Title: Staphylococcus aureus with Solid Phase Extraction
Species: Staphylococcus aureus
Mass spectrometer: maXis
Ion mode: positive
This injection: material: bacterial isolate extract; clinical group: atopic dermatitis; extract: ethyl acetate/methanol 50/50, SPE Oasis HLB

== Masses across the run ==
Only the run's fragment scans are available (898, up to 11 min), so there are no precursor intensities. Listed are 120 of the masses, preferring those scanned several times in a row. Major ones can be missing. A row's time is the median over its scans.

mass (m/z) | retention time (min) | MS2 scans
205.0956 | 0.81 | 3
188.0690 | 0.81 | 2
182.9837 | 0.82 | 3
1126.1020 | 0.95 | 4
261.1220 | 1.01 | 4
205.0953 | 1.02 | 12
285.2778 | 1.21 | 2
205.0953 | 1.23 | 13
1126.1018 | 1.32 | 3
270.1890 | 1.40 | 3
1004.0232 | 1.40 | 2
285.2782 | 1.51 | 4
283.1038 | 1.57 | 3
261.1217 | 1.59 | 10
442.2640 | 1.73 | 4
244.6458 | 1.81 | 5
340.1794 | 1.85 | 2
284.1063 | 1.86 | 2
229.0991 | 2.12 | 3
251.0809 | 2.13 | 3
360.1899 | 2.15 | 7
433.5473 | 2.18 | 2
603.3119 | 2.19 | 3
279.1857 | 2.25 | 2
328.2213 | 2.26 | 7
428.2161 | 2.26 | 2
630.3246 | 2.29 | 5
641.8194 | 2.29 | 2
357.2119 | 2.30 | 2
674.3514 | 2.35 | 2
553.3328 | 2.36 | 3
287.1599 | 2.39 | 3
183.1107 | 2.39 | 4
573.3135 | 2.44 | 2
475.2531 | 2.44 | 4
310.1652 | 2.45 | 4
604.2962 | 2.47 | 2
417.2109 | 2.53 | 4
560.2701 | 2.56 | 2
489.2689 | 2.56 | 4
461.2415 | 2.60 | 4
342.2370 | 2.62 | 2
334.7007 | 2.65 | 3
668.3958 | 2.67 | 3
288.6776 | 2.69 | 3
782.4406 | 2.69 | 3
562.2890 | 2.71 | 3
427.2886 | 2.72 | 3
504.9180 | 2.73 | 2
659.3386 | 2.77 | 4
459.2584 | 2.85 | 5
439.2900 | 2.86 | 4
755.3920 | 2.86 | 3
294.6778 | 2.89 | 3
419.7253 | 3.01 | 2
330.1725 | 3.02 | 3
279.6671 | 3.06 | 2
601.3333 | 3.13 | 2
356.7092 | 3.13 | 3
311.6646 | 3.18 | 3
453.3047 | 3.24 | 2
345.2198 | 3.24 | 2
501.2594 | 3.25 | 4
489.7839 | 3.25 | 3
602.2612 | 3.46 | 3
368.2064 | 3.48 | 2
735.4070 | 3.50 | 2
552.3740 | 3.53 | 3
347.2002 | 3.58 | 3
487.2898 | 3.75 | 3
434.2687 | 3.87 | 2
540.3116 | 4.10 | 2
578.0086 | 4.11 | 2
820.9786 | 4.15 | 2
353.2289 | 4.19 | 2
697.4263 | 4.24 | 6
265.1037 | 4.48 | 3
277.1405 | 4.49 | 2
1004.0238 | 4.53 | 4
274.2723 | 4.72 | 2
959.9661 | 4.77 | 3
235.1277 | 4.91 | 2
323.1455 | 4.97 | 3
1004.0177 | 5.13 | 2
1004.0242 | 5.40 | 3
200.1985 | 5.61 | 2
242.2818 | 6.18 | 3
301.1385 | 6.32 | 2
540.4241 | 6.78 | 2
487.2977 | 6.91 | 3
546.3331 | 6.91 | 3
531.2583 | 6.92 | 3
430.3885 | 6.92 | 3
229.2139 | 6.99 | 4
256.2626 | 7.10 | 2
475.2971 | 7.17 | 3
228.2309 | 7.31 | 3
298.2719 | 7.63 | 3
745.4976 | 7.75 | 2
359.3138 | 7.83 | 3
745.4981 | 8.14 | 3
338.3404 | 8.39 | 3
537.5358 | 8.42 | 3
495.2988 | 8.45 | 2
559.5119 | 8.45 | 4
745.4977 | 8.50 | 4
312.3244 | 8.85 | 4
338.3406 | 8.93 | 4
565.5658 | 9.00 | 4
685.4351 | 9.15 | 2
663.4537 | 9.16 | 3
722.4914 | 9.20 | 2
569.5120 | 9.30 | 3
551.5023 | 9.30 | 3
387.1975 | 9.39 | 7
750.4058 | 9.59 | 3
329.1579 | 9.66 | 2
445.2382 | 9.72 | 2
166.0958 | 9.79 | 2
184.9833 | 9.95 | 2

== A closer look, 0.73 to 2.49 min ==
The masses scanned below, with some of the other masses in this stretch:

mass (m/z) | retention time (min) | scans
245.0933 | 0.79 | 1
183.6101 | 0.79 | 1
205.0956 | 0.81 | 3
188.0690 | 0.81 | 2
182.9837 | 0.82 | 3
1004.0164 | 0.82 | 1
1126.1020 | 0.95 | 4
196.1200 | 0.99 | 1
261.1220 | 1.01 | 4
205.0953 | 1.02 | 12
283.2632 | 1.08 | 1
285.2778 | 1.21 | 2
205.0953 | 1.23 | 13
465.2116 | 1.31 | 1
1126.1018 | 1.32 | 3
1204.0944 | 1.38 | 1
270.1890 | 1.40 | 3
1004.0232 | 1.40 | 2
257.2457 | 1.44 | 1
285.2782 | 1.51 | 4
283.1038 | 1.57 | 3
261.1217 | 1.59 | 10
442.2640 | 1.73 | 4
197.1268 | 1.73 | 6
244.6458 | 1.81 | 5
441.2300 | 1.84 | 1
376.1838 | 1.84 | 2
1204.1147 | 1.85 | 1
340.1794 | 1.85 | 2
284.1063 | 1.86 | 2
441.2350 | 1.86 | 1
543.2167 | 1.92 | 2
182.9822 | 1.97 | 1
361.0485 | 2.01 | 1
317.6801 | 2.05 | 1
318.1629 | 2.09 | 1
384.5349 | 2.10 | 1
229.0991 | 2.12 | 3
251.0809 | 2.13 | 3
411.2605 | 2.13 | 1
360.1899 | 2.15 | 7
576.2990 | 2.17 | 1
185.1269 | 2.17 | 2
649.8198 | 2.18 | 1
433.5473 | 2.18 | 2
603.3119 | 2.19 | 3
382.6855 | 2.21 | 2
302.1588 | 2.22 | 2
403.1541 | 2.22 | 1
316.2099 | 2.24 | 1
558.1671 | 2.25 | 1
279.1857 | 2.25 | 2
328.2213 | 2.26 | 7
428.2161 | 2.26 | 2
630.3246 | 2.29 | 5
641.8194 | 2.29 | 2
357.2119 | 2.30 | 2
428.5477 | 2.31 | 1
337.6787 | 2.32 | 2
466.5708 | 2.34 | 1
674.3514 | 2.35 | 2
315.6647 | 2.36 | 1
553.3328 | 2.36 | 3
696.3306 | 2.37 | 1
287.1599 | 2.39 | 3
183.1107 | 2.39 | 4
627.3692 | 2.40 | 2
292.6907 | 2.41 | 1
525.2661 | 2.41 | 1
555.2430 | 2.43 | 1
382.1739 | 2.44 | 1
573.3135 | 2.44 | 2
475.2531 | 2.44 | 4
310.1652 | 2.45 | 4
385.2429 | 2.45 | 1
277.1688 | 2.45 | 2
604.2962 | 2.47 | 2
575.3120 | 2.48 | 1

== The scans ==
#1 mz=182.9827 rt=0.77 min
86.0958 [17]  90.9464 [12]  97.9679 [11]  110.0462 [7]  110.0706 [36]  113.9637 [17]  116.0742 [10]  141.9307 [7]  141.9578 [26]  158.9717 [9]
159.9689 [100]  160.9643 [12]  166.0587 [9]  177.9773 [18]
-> Likely inorganic or metal-containing ion. This scan alone may not settle the call.

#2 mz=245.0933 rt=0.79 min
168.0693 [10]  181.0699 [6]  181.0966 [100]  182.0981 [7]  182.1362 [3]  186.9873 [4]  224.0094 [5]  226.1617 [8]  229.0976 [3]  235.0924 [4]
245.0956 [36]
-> C10H17N2O3S+; most likely C10H16N2O3S as [M+H]+. No structure assigned. This scan alone may not settle the call.
Annotated peaks:
  168.0693: C5H14NO3S+ loss of C5H3N
  181.0966: C9H13N2O2+ loss of CH4OS
  245.0956: C10H17N2O3S+ (precursor)

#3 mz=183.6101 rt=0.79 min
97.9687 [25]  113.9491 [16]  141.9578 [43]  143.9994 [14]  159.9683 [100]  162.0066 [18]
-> Likely inorganic or metal-containing ion. This scan alone may not settle the call.

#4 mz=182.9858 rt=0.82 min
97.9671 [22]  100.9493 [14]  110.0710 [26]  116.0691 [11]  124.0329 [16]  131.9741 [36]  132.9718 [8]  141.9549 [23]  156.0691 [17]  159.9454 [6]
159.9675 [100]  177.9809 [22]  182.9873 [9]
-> Likely inorganic or metal-containing ion.

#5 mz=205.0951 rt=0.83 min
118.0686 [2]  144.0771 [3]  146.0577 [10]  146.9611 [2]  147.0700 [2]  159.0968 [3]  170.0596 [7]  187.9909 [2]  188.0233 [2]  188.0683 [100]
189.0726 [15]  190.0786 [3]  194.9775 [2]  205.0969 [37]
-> [M+H]+ of C11H12N2O2, probably Tryptophan, NC(Cc1c[nH]c2ccccc12)C(=O)O. This scan alone may not settle the call.
Ranked candidates for C11H12N2O2 [M+H]+:
  Tryptophan, NC(Cc1c[nH]c2ccccc12)C(=O)O: 0.70
  none of these: 0.30
Annotated peaks:
  146.0577: C9H8NO+ loss of C2H5NO
  170.0596: C11H8NO+ loss of H2O + NH3
  188.0683: C11H10NO2+ loss of NH3
  205.0969: C11H13N2O2+ (precursor)

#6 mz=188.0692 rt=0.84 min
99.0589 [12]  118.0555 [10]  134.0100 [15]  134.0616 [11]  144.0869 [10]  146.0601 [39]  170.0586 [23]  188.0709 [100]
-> Appears at about the same time as scan 5, and together they fit one molecule, C11H12N2O2, as [M+H]+ there and [M+H-NH3]+ here. The ion is then C11H10NO2+.
Annotated peaks:
  146.0601: C9H8NO+ loss of C2H2O
  170.0586: C11H8NO+ loss of H2O
  188.0709: C11H10NO2+ (precursor)

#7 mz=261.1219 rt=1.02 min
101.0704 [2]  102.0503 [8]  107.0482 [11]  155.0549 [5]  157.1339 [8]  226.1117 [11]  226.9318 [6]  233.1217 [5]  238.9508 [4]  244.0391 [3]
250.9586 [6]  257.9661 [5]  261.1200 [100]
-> Ion formula probably C14H17N2O3+. This scan alone may not settle the call.

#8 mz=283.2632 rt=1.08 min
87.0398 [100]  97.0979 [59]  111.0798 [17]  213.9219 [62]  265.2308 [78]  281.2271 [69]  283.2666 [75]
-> Ion formula probably C18H35O2+. This scan alone may not settle the call.

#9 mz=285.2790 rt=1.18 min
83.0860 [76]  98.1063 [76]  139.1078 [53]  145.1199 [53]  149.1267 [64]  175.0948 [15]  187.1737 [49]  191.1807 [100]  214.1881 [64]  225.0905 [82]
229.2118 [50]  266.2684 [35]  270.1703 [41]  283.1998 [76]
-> Small ions: 83.0860 C6H11+. Formula: undetermined. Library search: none.

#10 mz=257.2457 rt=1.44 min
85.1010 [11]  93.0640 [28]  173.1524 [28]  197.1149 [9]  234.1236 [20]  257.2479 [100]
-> Ion formula probably C16H33O2+. This scan alone may not settle the call.

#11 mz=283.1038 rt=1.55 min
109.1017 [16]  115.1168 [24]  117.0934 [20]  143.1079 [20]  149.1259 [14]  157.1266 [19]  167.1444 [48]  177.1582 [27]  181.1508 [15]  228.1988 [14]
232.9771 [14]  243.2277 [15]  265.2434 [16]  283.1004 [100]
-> Small ions: 143.1079 C8H15O2+, 109.1017 C8H13+. Formula: undetermined. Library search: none.

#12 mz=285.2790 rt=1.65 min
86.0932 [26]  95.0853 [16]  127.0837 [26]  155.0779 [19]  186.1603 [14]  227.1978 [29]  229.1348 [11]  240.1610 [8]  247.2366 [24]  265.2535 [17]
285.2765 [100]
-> Ion formula probably C18H37O2+. This scan alone may not settle the call.

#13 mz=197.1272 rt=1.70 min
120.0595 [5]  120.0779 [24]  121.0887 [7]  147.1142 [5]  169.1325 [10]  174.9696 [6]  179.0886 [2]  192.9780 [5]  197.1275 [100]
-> Ion formula C10H17N2O2+; adduct and structure open. This scan alone may not settle the call.

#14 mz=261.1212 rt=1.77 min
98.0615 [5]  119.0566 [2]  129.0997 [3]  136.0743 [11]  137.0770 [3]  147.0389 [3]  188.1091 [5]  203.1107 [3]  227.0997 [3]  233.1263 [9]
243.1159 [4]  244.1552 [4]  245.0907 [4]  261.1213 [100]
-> Ion formula C14H17N2O3+; adduct and structure open. This scan alone may not settle the call.

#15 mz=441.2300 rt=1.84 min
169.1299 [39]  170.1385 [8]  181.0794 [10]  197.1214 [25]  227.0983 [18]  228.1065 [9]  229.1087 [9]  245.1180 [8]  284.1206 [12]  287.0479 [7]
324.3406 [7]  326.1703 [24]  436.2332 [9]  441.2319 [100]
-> C20H33N4O7+; most likely C20H32N4O7 as [M+H]+. No structure assigned. This scan alone may not settle the call.
Annotated peaks:
  181.0794: C5H13N2O5+
  197.1214: C5H17N4O4+
  227.0983: C5H15N4O6+
  228.1065: C7H18NO7+
  245.1180: C15H17O3+
  284.1206: C12H18N3O5+
  326.1703: C15H24N3O5+
  441.2319: C20H33N4O7+ (precursor)

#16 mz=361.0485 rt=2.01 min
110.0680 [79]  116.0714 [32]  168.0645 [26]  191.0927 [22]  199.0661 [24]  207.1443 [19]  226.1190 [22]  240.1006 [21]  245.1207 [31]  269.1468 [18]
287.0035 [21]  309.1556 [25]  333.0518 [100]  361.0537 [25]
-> Precursor loses CO to 333.0518. Small ions: 116.0714 C5H10NO2+. Formula: undetermined. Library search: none.

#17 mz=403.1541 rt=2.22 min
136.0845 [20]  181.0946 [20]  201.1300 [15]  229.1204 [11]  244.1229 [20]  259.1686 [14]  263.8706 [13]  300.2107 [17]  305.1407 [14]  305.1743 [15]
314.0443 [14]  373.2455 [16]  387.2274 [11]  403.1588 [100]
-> Precursor loses H3PO4 to 305.1743. Formula: undetermined. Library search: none.

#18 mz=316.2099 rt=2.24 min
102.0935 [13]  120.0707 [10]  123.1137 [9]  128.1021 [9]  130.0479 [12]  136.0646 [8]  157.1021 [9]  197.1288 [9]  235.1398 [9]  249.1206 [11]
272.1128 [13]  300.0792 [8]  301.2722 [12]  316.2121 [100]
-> Ion formula probably C16H30NO5+. This spectrum alone may not be enough to confirm it.

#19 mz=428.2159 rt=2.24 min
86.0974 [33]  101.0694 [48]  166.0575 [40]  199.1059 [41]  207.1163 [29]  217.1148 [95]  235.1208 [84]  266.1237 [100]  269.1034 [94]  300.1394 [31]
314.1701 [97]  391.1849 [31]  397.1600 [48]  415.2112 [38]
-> Small ions: 101.0694 C4H9N2O+, 86.0974 C5H12N+. Formula: undetermined. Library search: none.

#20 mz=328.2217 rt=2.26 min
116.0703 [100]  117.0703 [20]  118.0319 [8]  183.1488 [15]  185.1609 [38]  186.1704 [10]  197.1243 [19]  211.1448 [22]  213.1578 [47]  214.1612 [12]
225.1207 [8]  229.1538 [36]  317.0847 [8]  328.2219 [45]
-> C16H30N3O4+; most likely C16H29N3O4 as [M+H]+. No structure assigned. Class: Carboxylic acids and derivatives.
Ranked candidates for C16H29N3O4 [M+H]+:
  Val-Ile-Pro, CCC(C)C(NC(=O)C(N)C(C)C)C(=O)N1CCCC1C(=O)O: 0.14
  Val-Leu-Pro, CC(C)CC(NC(=O)C(N)C(C)C)C(=O)N1CCCC1C(=O)O: 0.13
  Ile-Val-Pro, CCC(C)C(N)C(=O)NC(C(=O)N1CCCC1C(=O)O)C(C)C: 0.13
  Leu-Val-Pro, CC(C)CC(N)C(=O)NC(C(=O)N1CCCC1C(=O)O)C(C)C: 0.10
  none of these: 0.50
Annotated peaks:
  116.0703: C5H10NO2+
  117.0703: C9H9+
  183.1488: C10H19N2O+
  211.1448: C11H19N2O2+
  213.1578: C11H21N2O2+
  225.1207: C11H17N2O3+
  229.1538: C11H21N2O3+ loss of C5H9NO
  328.2219: C16H30N3O4+ (precursor)

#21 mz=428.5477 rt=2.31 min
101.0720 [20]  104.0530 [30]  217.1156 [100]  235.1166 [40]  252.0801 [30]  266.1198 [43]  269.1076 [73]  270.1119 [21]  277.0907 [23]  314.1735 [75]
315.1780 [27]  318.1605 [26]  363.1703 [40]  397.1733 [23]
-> Small ions: 101.0720 C4H9N2O+. Formula: undetermined. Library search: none.

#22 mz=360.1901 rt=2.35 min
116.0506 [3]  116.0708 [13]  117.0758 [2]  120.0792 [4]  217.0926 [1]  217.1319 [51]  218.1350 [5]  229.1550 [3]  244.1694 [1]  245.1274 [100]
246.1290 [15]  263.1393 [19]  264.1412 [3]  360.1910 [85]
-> [M+H]+ of C19H25N3O4; probably Pro-Phe-Pro, O=C(NC(Cc1ccccc1)C(=O)N1CCCC1C(=O)O)C1CCCN1 or a near isomer. Class: Polypeptides.
Annotated peaks:
  116.0708: C5H10NO2+
  217.1319: C13H17N2O+
  245.1274: C14H17N2O2+
  263.1393: C14H19N2O3+ loss of C5H7NO
  360.1910: C19H26N3O4+ (precursor)

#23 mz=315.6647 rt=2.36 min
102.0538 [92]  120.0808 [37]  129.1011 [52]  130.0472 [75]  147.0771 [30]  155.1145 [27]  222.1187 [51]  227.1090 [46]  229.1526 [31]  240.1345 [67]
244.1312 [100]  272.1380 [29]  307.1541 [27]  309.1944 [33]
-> Small ions: 102.0538 C4H8NO2+. Formula: undetermined. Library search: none.

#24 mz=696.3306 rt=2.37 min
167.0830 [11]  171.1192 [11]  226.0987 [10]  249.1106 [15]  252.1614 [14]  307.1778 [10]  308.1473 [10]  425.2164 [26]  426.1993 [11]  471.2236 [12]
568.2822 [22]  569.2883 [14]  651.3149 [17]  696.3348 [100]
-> Ion formula probably C32H47N7NaO9+. Another ion of the same compound would help confirm this.
Annotated peaks:
  651.3149: C31H44N6NaO8+ loss of CH3NO
  696.3348: C32H47N7NaO9+ (precursor)

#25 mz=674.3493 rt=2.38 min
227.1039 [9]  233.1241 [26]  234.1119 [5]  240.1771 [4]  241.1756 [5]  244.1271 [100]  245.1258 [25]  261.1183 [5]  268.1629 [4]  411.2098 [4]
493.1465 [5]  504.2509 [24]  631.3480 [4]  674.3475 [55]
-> Ion formula probably C32H48N7O9+.
Ranked candidates for C32H47N7O9 [M+H]+:
  CC(N)C(=O)NC(C(=O)N1CCCC1C(=O)NC(Cc1ccc(O)cc1)C(=O)N1CCCC1C(=O)NC(CCC(N)=O)C(=O)O)C(C)C: 0.20
  none of these: 0.80
Annotated peaks:
  233.1241: C8H17N4O4+
  234.1119: C13H16NO3+
  241.1756: C10H21N6O+
  261.1183: C9H17N4O5+
  674.3475: C32H48N7O9+ (precursor)

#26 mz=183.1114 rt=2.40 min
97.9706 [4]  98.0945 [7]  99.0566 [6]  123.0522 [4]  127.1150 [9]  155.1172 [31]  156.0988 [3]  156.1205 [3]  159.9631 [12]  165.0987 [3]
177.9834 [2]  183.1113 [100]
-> C9H15N2O2+; most likely C9H14N2O2 as [M+H]+. No structure assigned. This scan alone may not settle the call.
Annotated peaks:
  98.0945: C6H12N+ loss of C3H3NO2
  99.0566: C4H7N2O+ loss of C5H8O
  155.1172: C8H15N2O+ loss of CO
  183.1113: C9H15N2O2+ (precursor)

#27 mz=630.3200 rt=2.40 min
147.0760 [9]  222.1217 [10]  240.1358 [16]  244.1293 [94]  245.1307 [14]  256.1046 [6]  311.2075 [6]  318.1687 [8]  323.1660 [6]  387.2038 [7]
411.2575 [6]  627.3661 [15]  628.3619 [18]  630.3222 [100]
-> C30H44N7O8+; most likely C30H43N7O8 as [M+H]+. No structure assigned. This scan alone may not settle the call.
Ranked candidates for C30H43N7O8 [M+H]+:
  NCCCCC(NC(=O)C1CCC(=O)N1)C(=O)NC(Cc1ccccc1)C(=O)N1CCCC1C(=O)NC(CCC(N)=O)C(=O)O (in silico): 0.21
  none of these: 0.79
Annotated peaks:
  147.0760: C5H11N2O3+
  222.1217: C11H16N3O2+
  630.3222: C30H44N7O8+ (precursor)

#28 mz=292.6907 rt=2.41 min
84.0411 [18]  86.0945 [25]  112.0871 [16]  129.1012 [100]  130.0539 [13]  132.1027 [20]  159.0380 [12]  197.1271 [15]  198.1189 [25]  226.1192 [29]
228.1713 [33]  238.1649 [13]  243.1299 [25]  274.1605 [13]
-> Small ions: 86.0945 C5H12N+. Formula: undetermined. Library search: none.

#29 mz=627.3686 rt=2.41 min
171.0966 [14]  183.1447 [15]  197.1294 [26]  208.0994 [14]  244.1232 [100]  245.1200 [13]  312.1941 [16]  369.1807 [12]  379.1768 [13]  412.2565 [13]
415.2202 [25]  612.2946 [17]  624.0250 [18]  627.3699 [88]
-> C29H51N6O9+; most likely C29H50N6O9 as [M+H]+. No structure assigned. This scan alone may not settle the call.
Ranked candidates for C29H50N6O9 [M+H]+:
  CCC(C)C(NC(=O)C1CCCN1C(=O)C(N)C(C)C)C(=O)NC(C(=O)N1CCCC1C(=O)NC(C(=O)O)C(C)O)C(C)O: 0.14
  none of these: 0.86
Annotated peaks:
  197.1294: C10H17N2O2+
  244.1232: C5H18N5O6+
  415.2202: C18H31N4O7+
  627.3699: C29H51N6O9+ (precursor)

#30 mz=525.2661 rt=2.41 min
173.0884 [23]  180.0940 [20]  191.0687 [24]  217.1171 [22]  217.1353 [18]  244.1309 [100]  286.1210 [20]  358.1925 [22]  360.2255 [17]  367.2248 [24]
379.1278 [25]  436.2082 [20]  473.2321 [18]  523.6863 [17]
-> C23H37N6O8+; most likely C23H36N6O8 as [M+H]+. No structure assigned. This scan alone may not settle the call.
Annotated peaks:
  436.2082: C21H30N3O7+ loss of C2H7N3O
  473.2321: C19H33N6O8+ loss of C4H4

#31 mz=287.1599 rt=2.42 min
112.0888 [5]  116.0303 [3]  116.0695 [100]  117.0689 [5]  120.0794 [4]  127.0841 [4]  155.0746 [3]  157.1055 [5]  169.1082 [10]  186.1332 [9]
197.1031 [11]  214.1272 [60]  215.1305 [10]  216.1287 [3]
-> C13H23N2O5+; most likely C13H22N2O5 as [M+H]+. No structure assigned. This scan alone may not settle the call.
Annotated peaks:
  116.0695: C5H10NO2+
  117.0689: C9H9+
  120.0794: C8H10N+

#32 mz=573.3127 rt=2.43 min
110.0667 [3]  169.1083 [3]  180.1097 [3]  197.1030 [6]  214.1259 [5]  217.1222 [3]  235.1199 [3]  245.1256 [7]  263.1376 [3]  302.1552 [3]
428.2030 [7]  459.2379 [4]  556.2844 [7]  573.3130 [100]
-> Precursor loses NH3 to 556.2844. Tentative formulas, best first: C30H45N4O5S+ 0.10. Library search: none.

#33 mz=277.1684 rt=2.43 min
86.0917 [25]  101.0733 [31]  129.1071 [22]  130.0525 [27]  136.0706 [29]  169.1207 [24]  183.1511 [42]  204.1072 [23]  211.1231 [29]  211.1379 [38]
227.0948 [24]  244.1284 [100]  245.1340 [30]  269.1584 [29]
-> Formula: undetermined. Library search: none.

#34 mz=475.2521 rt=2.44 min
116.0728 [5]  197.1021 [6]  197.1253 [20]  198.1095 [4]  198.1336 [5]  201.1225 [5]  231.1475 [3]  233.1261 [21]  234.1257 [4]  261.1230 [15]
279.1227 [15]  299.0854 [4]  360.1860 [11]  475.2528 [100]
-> C24H35N4O6+; most likely C24H34N4O6 as [M+H]+. No structure assigned. This scan alone may not settle the call.
Ranked candidates for C24H34N4O6 [M+H]+:
  CC(C)C(N)C(=O)N1CCCC1C(=O)NC(Cc1ccc(O)cc1)C(=O)N1CCCC1C(=O)O (in silico): 0.14
  none of these: 0.86
Annotated peaks:
  197.1253: C5H17N4O4+
  201.1225: C9H17N2O3+
  231.1475: C14H19N2O+
  234.1257: C17H16N+
  261.1230: C14H17N2O3+
  279.1227: C15H19O5+
  475.2528: C24H35N4O6+ (precursor)

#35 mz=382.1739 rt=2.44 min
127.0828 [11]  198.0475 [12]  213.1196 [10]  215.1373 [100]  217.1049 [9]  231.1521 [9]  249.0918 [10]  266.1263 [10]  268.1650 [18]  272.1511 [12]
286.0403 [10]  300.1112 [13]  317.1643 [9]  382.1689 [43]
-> Tentatively Pro-Phe-Pro, O=C(NC(Cc1ccccc1)C(=O)N1CCCC1C(=O)O)C1CCCN1 or a related isomer (C19H25N3O4, [M+Na]+). Another ion of the same compound would help confirm this.
Annotated peaks:
  127.0828: C4H12N2NaO+
  198.0475: C5H9N3NaO4+
  213.1196: C8H18N2NaO3+
  249.0918: C17H13O2+
  382.1689: C19H25N3NaO4+ (precursor)

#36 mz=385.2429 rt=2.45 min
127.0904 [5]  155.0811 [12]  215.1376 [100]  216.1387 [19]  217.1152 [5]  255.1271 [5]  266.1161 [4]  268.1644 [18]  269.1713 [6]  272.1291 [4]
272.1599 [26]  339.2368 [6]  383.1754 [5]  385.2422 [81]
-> Ion formula probably C18H33N4O5+.
Annotated peaks:
  155.0811: C7H11N2O2+
  215.1376: C10H19N2O3+
  217.1152: C9H17N2O4+
  268.1644: C13H22N3O3+
  269.1713: C15H25O4+
  272.1599: C12H22N3O4+
  339.2368: C17H31N4O3+ loss of CH2O2
  385.2422: C18H33N4O5+ (precursor)

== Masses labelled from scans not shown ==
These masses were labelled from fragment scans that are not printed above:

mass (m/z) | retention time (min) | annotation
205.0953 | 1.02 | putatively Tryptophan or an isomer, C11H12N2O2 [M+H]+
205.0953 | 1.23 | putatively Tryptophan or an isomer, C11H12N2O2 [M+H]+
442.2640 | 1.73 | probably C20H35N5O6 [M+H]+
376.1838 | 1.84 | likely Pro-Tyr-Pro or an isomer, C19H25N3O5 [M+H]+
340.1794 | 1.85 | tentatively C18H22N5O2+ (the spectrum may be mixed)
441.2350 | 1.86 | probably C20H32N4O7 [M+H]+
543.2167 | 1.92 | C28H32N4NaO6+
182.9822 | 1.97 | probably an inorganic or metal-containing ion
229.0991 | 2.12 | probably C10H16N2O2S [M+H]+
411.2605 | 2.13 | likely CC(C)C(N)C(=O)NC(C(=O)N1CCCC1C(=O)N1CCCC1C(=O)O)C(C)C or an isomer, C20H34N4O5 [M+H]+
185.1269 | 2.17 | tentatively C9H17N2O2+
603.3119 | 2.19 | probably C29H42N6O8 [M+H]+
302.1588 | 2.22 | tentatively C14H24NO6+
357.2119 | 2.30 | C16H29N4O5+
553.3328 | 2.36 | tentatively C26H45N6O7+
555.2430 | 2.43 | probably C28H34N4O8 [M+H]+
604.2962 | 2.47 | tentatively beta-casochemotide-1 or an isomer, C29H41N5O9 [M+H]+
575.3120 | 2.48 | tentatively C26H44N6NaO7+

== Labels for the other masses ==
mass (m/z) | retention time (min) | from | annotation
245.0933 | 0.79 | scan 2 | probably C10H16N2O3S [M+H]+
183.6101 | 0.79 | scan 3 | probably an inorganic or metal-containing ion
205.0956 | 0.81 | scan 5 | likely Tryptophan, C11H12N2O2 [M+H]+
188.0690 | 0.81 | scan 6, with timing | probably [M+H-NH3]+ of the molecule that gives 205.0956 (likely Tryptophan)
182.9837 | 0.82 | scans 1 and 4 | probably an inorganic or metal-containing ion
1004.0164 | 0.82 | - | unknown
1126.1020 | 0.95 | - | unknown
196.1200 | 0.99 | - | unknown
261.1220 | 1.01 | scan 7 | tentatively C14H17N2O3+
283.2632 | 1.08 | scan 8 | tentatively C18H35O2+
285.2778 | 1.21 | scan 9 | unknown
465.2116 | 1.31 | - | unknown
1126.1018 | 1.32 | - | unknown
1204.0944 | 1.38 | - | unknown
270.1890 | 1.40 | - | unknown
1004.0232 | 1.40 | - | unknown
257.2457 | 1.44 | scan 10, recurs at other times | tentatively C16H33O2+ (perhaps background, or a peak's tail)
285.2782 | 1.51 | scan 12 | tentatively C18H37O2+
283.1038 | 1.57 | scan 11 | unknown
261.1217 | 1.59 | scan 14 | probably C14H17N2O3+
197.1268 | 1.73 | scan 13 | probably C10H17N2O2+
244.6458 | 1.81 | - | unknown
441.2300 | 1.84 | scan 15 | probably C20H32N4O7 [M+H]+
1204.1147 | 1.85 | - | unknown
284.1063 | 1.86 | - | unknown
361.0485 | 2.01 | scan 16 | unknown
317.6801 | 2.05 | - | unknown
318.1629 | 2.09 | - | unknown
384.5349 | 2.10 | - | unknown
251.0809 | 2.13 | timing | probably [M+Na]+ of the molecule that gives 229.0991 (C10H16N2O2S)
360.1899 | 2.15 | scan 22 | likely Pro-Phe-Pro or an isomer, C19H25N3O4 [M+H]+
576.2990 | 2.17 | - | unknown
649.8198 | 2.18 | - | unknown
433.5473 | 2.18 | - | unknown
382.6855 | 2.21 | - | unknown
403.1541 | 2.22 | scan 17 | unknown
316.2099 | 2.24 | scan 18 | tentatively C16H30NO5+
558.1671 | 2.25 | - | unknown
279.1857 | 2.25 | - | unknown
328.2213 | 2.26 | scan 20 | probably C16H29N3O4 [M+H]+
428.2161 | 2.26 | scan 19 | unknown
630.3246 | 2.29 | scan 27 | probably C30H43N7O8 [M+H]+
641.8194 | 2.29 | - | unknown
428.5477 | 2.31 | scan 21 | unknown
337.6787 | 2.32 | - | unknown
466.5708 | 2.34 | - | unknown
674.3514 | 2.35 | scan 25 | tentatively C32H48N7O9+
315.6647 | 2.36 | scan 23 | unknown
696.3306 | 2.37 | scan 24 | tentatively C32H47N7NaO9+
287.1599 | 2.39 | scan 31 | probably C13H22N2O5 [M+H]+
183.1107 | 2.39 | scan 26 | probably C9H14N2O2 [M+H]+
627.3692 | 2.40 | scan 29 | probably C29H50N6O9 [M+H]+
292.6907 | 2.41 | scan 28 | unknown
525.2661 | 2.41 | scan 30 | probably C23H36N6O8 [M+H]+
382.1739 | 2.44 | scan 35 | tentatively Pro-Phe-Pro or an isomer, C19H25N3O4 [M+Na]+
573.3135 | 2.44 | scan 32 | unknown
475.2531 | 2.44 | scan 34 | probably C24H34N4O6 [M+H]+
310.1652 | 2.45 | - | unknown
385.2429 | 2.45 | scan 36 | tentatively C18H33N4O5+
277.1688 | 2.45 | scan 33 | unknown

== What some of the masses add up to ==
- At 0.81 min, 2 masses probably come from one molecule, likely Tryptophan (C11H12N2O2): 205.0956 [M+H]+ and 188.0690 [M+H-NH3]+.
- At 2.12 min, 2 masses probably come from one molecule, C10H16N2O2S: 229.0991 [M+H]+ and 251.0809 [M+Na]+.